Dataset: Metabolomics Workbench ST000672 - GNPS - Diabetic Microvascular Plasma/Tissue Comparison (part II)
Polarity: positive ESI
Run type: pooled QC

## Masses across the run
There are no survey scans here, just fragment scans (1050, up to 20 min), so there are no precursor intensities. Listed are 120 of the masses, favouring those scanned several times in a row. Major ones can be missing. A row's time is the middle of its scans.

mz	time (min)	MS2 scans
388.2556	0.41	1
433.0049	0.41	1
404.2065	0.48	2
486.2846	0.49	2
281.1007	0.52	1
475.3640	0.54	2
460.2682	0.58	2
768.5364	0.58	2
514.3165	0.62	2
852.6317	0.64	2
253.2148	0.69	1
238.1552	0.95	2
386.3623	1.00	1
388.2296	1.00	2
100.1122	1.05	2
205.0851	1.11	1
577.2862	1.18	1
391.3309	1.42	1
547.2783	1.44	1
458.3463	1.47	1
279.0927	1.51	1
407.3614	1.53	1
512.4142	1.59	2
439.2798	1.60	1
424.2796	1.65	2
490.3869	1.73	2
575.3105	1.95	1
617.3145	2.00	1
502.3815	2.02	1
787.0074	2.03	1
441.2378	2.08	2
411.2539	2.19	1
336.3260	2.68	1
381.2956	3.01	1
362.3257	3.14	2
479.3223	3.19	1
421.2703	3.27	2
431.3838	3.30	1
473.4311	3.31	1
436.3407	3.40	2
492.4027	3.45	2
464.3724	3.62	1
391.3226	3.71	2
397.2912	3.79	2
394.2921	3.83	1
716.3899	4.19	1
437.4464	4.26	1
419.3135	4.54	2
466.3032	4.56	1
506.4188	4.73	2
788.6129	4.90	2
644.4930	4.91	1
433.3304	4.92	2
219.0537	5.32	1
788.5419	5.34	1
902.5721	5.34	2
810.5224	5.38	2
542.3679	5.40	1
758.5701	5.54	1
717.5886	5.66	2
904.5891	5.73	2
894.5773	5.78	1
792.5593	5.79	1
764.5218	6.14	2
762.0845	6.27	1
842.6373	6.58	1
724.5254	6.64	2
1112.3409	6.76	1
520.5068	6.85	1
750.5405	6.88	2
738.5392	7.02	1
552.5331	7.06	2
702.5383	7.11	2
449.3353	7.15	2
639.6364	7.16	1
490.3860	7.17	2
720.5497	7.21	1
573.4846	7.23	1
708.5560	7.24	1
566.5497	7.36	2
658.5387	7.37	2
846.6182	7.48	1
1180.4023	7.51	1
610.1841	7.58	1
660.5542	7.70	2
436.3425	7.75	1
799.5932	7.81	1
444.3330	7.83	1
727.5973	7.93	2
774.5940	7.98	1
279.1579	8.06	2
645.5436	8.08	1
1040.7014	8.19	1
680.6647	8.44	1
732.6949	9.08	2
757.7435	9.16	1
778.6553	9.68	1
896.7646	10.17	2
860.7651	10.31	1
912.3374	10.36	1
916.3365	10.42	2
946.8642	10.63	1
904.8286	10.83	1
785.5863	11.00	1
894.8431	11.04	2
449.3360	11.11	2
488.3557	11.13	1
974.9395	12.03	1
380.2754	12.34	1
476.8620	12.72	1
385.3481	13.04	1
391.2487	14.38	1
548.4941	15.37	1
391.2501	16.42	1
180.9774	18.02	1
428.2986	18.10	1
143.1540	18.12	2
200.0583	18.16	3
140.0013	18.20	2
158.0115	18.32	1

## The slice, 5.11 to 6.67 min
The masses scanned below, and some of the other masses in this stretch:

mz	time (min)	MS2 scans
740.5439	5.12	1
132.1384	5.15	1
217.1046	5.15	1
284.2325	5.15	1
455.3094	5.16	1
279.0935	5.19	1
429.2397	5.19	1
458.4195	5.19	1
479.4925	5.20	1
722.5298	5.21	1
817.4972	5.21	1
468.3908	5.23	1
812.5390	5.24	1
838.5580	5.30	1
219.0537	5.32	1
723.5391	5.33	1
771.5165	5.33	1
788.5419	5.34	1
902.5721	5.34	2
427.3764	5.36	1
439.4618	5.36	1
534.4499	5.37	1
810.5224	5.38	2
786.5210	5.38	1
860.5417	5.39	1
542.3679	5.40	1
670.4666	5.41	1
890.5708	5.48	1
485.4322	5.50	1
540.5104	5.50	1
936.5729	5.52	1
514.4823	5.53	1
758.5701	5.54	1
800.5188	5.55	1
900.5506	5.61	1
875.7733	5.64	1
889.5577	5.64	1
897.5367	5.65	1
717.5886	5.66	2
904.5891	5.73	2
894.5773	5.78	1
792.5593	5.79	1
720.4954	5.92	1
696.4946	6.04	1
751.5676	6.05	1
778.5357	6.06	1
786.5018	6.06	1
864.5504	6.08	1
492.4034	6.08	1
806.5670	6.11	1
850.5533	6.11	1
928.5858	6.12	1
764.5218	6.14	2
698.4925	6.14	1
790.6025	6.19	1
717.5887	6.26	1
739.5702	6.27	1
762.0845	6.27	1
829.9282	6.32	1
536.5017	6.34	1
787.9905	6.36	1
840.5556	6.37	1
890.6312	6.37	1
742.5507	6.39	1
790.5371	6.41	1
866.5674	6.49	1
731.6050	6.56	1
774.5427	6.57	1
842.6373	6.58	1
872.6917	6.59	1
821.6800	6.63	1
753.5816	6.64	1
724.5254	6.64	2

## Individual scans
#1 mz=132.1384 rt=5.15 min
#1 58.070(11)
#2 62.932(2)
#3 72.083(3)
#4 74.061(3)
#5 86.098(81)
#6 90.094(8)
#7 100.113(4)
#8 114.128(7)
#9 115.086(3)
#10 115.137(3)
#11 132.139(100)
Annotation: Composition C7H18NO+; not identified further. A better scan would help confirm this.

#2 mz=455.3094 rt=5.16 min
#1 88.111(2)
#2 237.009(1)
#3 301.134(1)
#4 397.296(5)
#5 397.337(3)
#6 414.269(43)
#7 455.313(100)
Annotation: Tentative composition C27H44NaO4+. Another ion of the same compound would help confirm this.

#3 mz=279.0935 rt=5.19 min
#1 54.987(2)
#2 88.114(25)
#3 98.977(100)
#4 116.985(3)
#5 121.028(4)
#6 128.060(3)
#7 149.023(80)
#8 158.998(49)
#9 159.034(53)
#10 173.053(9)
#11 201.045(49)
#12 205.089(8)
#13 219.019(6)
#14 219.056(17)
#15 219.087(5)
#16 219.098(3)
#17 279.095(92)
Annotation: Composition C18H16OP+; not identified further. Some main peaks are unassigned, so the spectrum may be mixed.

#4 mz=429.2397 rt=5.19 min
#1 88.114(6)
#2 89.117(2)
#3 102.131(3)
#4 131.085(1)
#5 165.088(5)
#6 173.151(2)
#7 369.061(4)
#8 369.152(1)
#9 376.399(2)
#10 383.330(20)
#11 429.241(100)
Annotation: Reads as siloxane background ion. A better scan would help confirm this.

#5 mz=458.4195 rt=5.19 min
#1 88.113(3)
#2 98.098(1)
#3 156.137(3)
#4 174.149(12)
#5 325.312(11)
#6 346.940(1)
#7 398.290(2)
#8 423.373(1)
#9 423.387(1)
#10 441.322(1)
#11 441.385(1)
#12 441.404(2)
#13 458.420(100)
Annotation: Tentative composition C27H56NO4+.
Peaks: m/z 458.420 C27H56NO4+ precursor; m/z 325.312 C21H41O2+ (C6H15NO2 lost); m/z 174.149 C9H20NO2+; m/z 156.137 C9H18NO+; m/z 88.113 C5H14N+

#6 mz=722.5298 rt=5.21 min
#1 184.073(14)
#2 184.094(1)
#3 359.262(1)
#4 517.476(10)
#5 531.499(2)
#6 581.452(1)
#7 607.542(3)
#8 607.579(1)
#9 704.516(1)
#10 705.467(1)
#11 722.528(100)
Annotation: Likely the lipid PS O-32:0 (C38H76NO9P, [M+H]+).
Peaks: m/z 722.528 C38H77NO9P+ precursor; m/z 607.542 C35H76O5P+ (C3HNO4 lost); m/z 581.452 C31H66O7P+ (C7H11NO2 lost); m/z 531.499 C32H67O5+ (C6H10NO4P lost); m/z 517.476 C31H66O3P+; m/z 184.073 C5H15NO4P+

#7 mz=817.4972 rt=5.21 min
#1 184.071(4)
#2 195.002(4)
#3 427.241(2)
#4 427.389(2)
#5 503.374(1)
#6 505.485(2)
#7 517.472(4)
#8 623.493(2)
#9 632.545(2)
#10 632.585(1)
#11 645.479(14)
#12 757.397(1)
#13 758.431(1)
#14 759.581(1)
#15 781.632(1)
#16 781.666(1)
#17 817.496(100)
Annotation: Tentative composition C44H75NaO10P+.
Peaks: m/z 817.496 C44H75NaO10P+ precursor; m/z 427.389 C28H52NaO+; m/z 195.002 C3H9NaO6P+

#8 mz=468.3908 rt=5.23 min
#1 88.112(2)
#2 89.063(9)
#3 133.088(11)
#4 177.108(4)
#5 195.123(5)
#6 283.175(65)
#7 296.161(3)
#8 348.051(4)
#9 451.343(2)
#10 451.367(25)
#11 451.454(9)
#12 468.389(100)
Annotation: [M+NH4]+ of C24H50O7; a weak lead is Hexaethylene glycol monododecyl ether, CCCCCCCCCCCCOCCOCCOCCOCCOCCOCCO or something close to it.
Structure candidates for C24H50O7 [M+NH4]+, most likely first: Hexaethylene glycol monododecyl ether, CCCCCCCCCCCCOCCOCCOCCOCCOCCOCCO (0.27); CCCCCCCCCCC(C)OCCOCCOCCOCCOCCOCCO (in silico) (0.04); CCCCCCCC(CCCC)OCCOCCOCCOCCOCCOCCO (0.03); none of these (0.66)
Peaks: m/z 468.389 C24H54NO7+ precursor; m/z 451.367 C24H51O7+ (NH3 lost); m/z 283.175 C12H27O7+ (C12H27N lost); m/z 195.123 C8H19O5+

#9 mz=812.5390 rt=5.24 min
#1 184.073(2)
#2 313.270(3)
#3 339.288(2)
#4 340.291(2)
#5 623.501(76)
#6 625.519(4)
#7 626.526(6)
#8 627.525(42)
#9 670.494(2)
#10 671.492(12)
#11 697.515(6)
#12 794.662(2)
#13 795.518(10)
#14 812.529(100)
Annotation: PG 38:6, C44H75O10P, [M+NH4]+; phosphatidylglycerol (or its isomer BMP) by its class-specific fragments. Sum composition; the individual chains are not resolved.
Peaks: m/z 795.518 C44H76O10P+ (NH3 lost); m/z 697.515 C40H74O7P+ (C4H5NO3 lost); m/z 671.492 C41H67O7+; m/z 626.526 C37H73NO4P+ (C7H6O6 lost)

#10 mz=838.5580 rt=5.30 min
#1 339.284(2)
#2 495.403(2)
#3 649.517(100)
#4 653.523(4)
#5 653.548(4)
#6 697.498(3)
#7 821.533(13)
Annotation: Lipid: PG 40:7 (C46H77O10P, [M+NH4]+). Sum composition; the individual chains are not resolved.
Peaks: m/z 821.533 C46H78O10P+ (NH3 lost)

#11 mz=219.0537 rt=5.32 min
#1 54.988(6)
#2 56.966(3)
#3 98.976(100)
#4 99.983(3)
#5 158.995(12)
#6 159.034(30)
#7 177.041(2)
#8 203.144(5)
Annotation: Reads as metal adduct ion.

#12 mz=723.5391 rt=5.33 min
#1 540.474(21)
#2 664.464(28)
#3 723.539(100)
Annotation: A weak lead: SM 34:2;O2, C39H77N2O6P, [M+Na]+.
Peaks: m/z 723.539 C39H77N2NaO6P+ precursor; m/z 664.464 C36H68NNaO6P+ (C3H9N lost)

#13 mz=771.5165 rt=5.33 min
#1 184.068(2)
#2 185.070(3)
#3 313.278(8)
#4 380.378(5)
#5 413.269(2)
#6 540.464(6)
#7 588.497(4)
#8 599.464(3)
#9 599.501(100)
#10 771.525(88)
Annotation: Tentative composition C42H76O10P+.
Peaks: m/z 771.525 C42H76O10P+ precursor; m/z 599.501 C39H67O4+ (C3H9O6P lost)

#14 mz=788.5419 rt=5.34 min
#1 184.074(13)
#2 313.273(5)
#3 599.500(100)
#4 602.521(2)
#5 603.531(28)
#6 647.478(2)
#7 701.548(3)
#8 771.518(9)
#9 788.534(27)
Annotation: phosphatidylglycerol (or its isomer BMP); PG 36:4; C42H75O10P; [M+NH4]+.
Peaks: m/z 771.518 C42H76O10P+ (NH3 lost); m/z 313.273 C19H37O3+

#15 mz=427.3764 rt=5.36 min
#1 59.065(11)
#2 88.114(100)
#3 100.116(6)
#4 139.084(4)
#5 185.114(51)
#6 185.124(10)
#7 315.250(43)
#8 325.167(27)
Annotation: Composition C26H51O4+; not identified further. A better scan would help confirm this.

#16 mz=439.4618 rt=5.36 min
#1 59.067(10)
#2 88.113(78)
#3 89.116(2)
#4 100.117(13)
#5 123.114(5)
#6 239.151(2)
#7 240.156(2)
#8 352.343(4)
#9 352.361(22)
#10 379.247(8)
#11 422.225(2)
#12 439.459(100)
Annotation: Composition C28H59N2O+; not identified further. A better scan would help confirm this.
Peaks: m/z 439.459 C28H59N2O+ precursor; m/z 88.113 C5H14N+

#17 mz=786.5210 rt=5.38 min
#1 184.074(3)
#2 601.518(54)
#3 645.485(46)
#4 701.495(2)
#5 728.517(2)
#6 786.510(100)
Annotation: Lipid: PS 36:3 (C42H76NO10P, [M+H]+).
Peaks: m/z 728.517 C40H75NO8P+ (C2H2O2 lost); m/z 645.485 C36H70O7P+ (C6H7NO3 lost); m/z 601.518 C39H69O4+ (C3H8NO6P lost)

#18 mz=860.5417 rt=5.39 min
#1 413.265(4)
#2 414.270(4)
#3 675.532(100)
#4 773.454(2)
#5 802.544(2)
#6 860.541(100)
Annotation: Lipid: PS 42:8 (C48H78NO10P, [M+H]+).

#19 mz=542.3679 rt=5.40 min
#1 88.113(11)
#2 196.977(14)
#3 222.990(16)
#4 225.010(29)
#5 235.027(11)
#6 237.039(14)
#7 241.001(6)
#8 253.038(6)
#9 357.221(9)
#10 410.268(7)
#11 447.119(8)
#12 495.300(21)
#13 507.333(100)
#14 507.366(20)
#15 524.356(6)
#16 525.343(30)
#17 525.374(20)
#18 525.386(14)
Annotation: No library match. No confident formula. Losses from the precursor: NH3 to 525.343, H2O + NH3 to 507.333. By mass alone: 88.113 C5H14N+.

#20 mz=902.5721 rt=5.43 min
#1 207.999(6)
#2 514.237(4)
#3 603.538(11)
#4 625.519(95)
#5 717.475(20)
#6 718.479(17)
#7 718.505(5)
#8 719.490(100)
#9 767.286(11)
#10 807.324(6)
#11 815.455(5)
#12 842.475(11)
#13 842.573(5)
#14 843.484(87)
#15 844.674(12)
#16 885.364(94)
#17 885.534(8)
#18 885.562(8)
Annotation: Tentative composition C47H85NO13P+.

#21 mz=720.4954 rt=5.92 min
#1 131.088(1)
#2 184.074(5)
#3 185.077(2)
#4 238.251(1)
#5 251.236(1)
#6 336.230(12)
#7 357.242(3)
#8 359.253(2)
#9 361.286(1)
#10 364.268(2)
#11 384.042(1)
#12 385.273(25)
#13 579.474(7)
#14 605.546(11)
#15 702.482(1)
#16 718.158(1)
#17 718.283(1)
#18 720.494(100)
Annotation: Composition C41H71NO7P+; not identified further. Class: Glycerophospholipids.
Peaks: m/z 720.494 C41H71NO7P+ precursor; m/z 702.482 C41H69NO6P+ (H2O lost); m/z 251.236 C17H31O+; m/z 184.074 C5H15NO4P+

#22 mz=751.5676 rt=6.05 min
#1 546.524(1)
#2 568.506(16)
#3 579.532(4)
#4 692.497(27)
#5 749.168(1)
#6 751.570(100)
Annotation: [M+Na]+ of SM 36:2;O2, C41H81N2O6P.
Peaks: m/z 751.570 C41H81N2NaO6P+ precursor; m/z 692.497 C38H72NNaO6P+ (C3H9N lost)

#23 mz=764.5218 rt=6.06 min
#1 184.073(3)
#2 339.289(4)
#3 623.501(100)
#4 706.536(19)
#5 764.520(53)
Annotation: Composition C43H75NO8P+; not identified further.

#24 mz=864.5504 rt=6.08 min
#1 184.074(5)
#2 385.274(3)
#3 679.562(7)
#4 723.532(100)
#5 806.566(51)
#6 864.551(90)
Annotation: PE 46:12, C51H78NO8P, [M+H]+; phosphatidylethanolamine by its class-specific fragments. Sum composition; the individual chains are not resolved.

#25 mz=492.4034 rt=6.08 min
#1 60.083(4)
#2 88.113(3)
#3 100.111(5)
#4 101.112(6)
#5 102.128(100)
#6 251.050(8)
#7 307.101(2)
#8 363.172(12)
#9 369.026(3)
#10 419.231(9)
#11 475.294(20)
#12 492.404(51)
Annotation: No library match. Formula candidates: C30H54NO4+ 0.47. By mass alone: 102.128 C6H16N+.

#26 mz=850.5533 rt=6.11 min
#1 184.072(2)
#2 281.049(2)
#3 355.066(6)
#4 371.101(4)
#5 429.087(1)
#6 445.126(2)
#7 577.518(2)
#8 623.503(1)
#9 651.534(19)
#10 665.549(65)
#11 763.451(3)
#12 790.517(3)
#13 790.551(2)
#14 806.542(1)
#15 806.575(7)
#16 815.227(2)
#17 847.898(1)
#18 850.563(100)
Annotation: PS 41:6, C47H80NO10P, [M+H]+; phosphatidylserine by its class-specific fragments.
Peaks: m/z 850.563 C47H81NO10P+ precursor; m/z 763.451 C42H68O10P+ (C5H13N lost)

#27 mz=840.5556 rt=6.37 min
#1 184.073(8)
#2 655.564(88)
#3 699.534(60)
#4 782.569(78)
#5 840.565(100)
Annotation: Formula only (level 4): ion C49H79NO8P+; adduct uncertain.
Peaks: m/z 699.534 C47H71O4+ (C2H8NO4P lost); m/z 655.564 C43H75O4+ (C6H4NO4P lost); m/z 184.073 C5H15NO4P+

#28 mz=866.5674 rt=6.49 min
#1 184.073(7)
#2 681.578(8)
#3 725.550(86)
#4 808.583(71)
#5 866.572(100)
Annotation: Composition C51H81NO8P+; not identified further. Class: Glycerophospholipids.
Peaks: m/z 866.572 C51H81NO8P+ precursor; m/z 725.550 C49H73O4+ (C2H8NO4P lost); m/z 184.073 C5H15NO4P+

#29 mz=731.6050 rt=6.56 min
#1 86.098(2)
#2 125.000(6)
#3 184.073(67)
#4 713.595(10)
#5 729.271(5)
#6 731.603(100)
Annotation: SM 36:1;O2, C41H83N2O6P, [M+H]+; sphingomyelin by its class-specific fragments. Sum composition; the individual chains are not resolved.
Peaks: m/z 731.603 C41H84N2O6P+ precursor; m/z 713.595 C41H82N2O5P+ (H2O lost); m/z 184.073 C5H15NO4P+; m/z 125.000 C2H6O4P+

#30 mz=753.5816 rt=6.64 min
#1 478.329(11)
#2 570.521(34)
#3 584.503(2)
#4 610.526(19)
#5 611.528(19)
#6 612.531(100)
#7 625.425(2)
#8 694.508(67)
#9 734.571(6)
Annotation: Comes out with scan 29, and the two masses fit one molecule, C41H83N2O6P, as [M+H]+ there and [M+Na]+ here. So this ion is probably C41H83N2NaO6P+.

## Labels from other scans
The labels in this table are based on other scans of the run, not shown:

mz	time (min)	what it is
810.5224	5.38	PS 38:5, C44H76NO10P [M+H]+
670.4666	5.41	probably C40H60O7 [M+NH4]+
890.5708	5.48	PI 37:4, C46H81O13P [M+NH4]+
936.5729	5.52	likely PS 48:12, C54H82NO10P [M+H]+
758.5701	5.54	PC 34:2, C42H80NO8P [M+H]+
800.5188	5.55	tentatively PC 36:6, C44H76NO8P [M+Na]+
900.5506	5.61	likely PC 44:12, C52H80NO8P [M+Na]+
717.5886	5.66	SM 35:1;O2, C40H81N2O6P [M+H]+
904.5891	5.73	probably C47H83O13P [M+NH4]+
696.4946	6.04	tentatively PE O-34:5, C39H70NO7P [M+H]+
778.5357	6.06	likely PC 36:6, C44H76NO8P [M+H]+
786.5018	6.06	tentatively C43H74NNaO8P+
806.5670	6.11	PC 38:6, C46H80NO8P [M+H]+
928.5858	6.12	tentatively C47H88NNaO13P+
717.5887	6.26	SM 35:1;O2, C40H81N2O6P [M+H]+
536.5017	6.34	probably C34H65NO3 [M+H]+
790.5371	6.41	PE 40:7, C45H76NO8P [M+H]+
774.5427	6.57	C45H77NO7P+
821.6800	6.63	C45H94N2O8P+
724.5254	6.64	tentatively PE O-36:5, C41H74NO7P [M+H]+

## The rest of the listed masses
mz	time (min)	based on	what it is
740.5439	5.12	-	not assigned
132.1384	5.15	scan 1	probably C7H18NO+
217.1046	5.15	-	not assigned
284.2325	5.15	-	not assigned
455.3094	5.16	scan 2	tentatively C27H44NaO4+
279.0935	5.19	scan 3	probably C18H16OP+ (the spectrum may be mixed)
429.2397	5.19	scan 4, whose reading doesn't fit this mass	not assigned
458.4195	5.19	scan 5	tentatively C27H56NO4+
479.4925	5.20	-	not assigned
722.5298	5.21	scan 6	likely PS O-32:0, C38H76NO9P [M+H]+
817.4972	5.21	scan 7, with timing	probably [M+Na]+ of the molecule that gives 812.5390 (PG 38:6 or its isomer BMP)
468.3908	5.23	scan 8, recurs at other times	tentatively Hexaethylene glycol monododecyl ether or an isomer, C24H50O7 [M+NH4]+, usually a lab contaminant (perhaps background, or a peak's tail)
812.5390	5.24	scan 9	PG 38:6 or its isomer BMP, C44H75O10P [M+NH4]+
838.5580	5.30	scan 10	PG 40:7 or its isomer BMP, C46H77O10P [M+NH4]+
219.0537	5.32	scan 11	probably a metal adduct ion
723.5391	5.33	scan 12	tentatively SM 34:2;O2, C39H77N2O6P [M+Na]+
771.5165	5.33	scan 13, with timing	probably [M+H]+ of the molecule that gives 788.5419 (PG 36:4 or its isomer BMP)
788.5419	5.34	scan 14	PG 36:4 or its isomer BMP, C42H75O10P [M+NH4]+
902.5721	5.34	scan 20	tentatively C47H85NO13P+
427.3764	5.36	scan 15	probably C26H51O4+
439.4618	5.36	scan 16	probably C28H59N2O+
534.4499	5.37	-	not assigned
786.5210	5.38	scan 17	PS 36:3, C42H76NO10P [M+H]+
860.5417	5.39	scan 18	PS 42:8, C48H78NO10P [M+H]+
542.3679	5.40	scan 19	not assigned
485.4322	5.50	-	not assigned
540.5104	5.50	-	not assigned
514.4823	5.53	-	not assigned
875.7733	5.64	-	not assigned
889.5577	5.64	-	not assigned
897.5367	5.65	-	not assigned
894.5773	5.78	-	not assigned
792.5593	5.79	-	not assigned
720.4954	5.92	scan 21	C41H71NO7P+
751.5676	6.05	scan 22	SM 36:2;O2, C41H81N2O6P [M+Na]+
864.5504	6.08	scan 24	PE 46:12, C51H78NO8P [M+H]+
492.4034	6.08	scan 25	not assigned
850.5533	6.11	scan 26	PS 41:6, C47H80NO10P [M+H]+
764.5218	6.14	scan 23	probably C43H75NO8P+
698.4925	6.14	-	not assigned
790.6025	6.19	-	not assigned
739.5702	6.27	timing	probably [M+Na]+ of the molecule that gives 717.5887 (SM 35:1;O2)
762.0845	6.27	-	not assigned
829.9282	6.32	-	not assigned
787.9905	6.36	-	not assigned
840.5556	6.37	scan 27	C49H79NO8P+
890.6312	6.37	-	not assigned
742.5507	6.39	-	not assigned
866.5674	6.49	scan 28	C51H81NO8P+
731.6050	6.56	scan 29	SM 36:1;O2, C41H83N2O6P [M+H]+
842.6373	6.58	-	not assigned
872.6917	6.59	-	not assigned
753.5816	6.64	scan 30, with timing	probably [M+Na]+ of the molecule that gives 731.6050 (SM 36:1;O2)

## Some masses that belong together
- At 5.24 min, 2 masses probably come from one molecule, PG 38:6 or its isomer BMP (C44H75O10P): 812.5390 [M+NH4]+ and 817.4972 [M+Na]+.
- At 5.34 min, 2 masses probably come from one molecule, PG 36:4 or its isomer BMP (C42H75O10P): 788.5419 [M+NH4]+ and 771.5165 [M+H]+.
- At 6.26 min, 2 masses probably come from one molecule, SM 35:1;O2 (C40H81N2O6P): 717.5887 [M+H]+ and 739.5702 [M+Na]+.
- At 6.56 min, 2 masses probably come from one molecule, SM 36:1;O2 (C41H83N2O6P): 731.6050 [M+H]+ and 753.5816 [M+Na]+.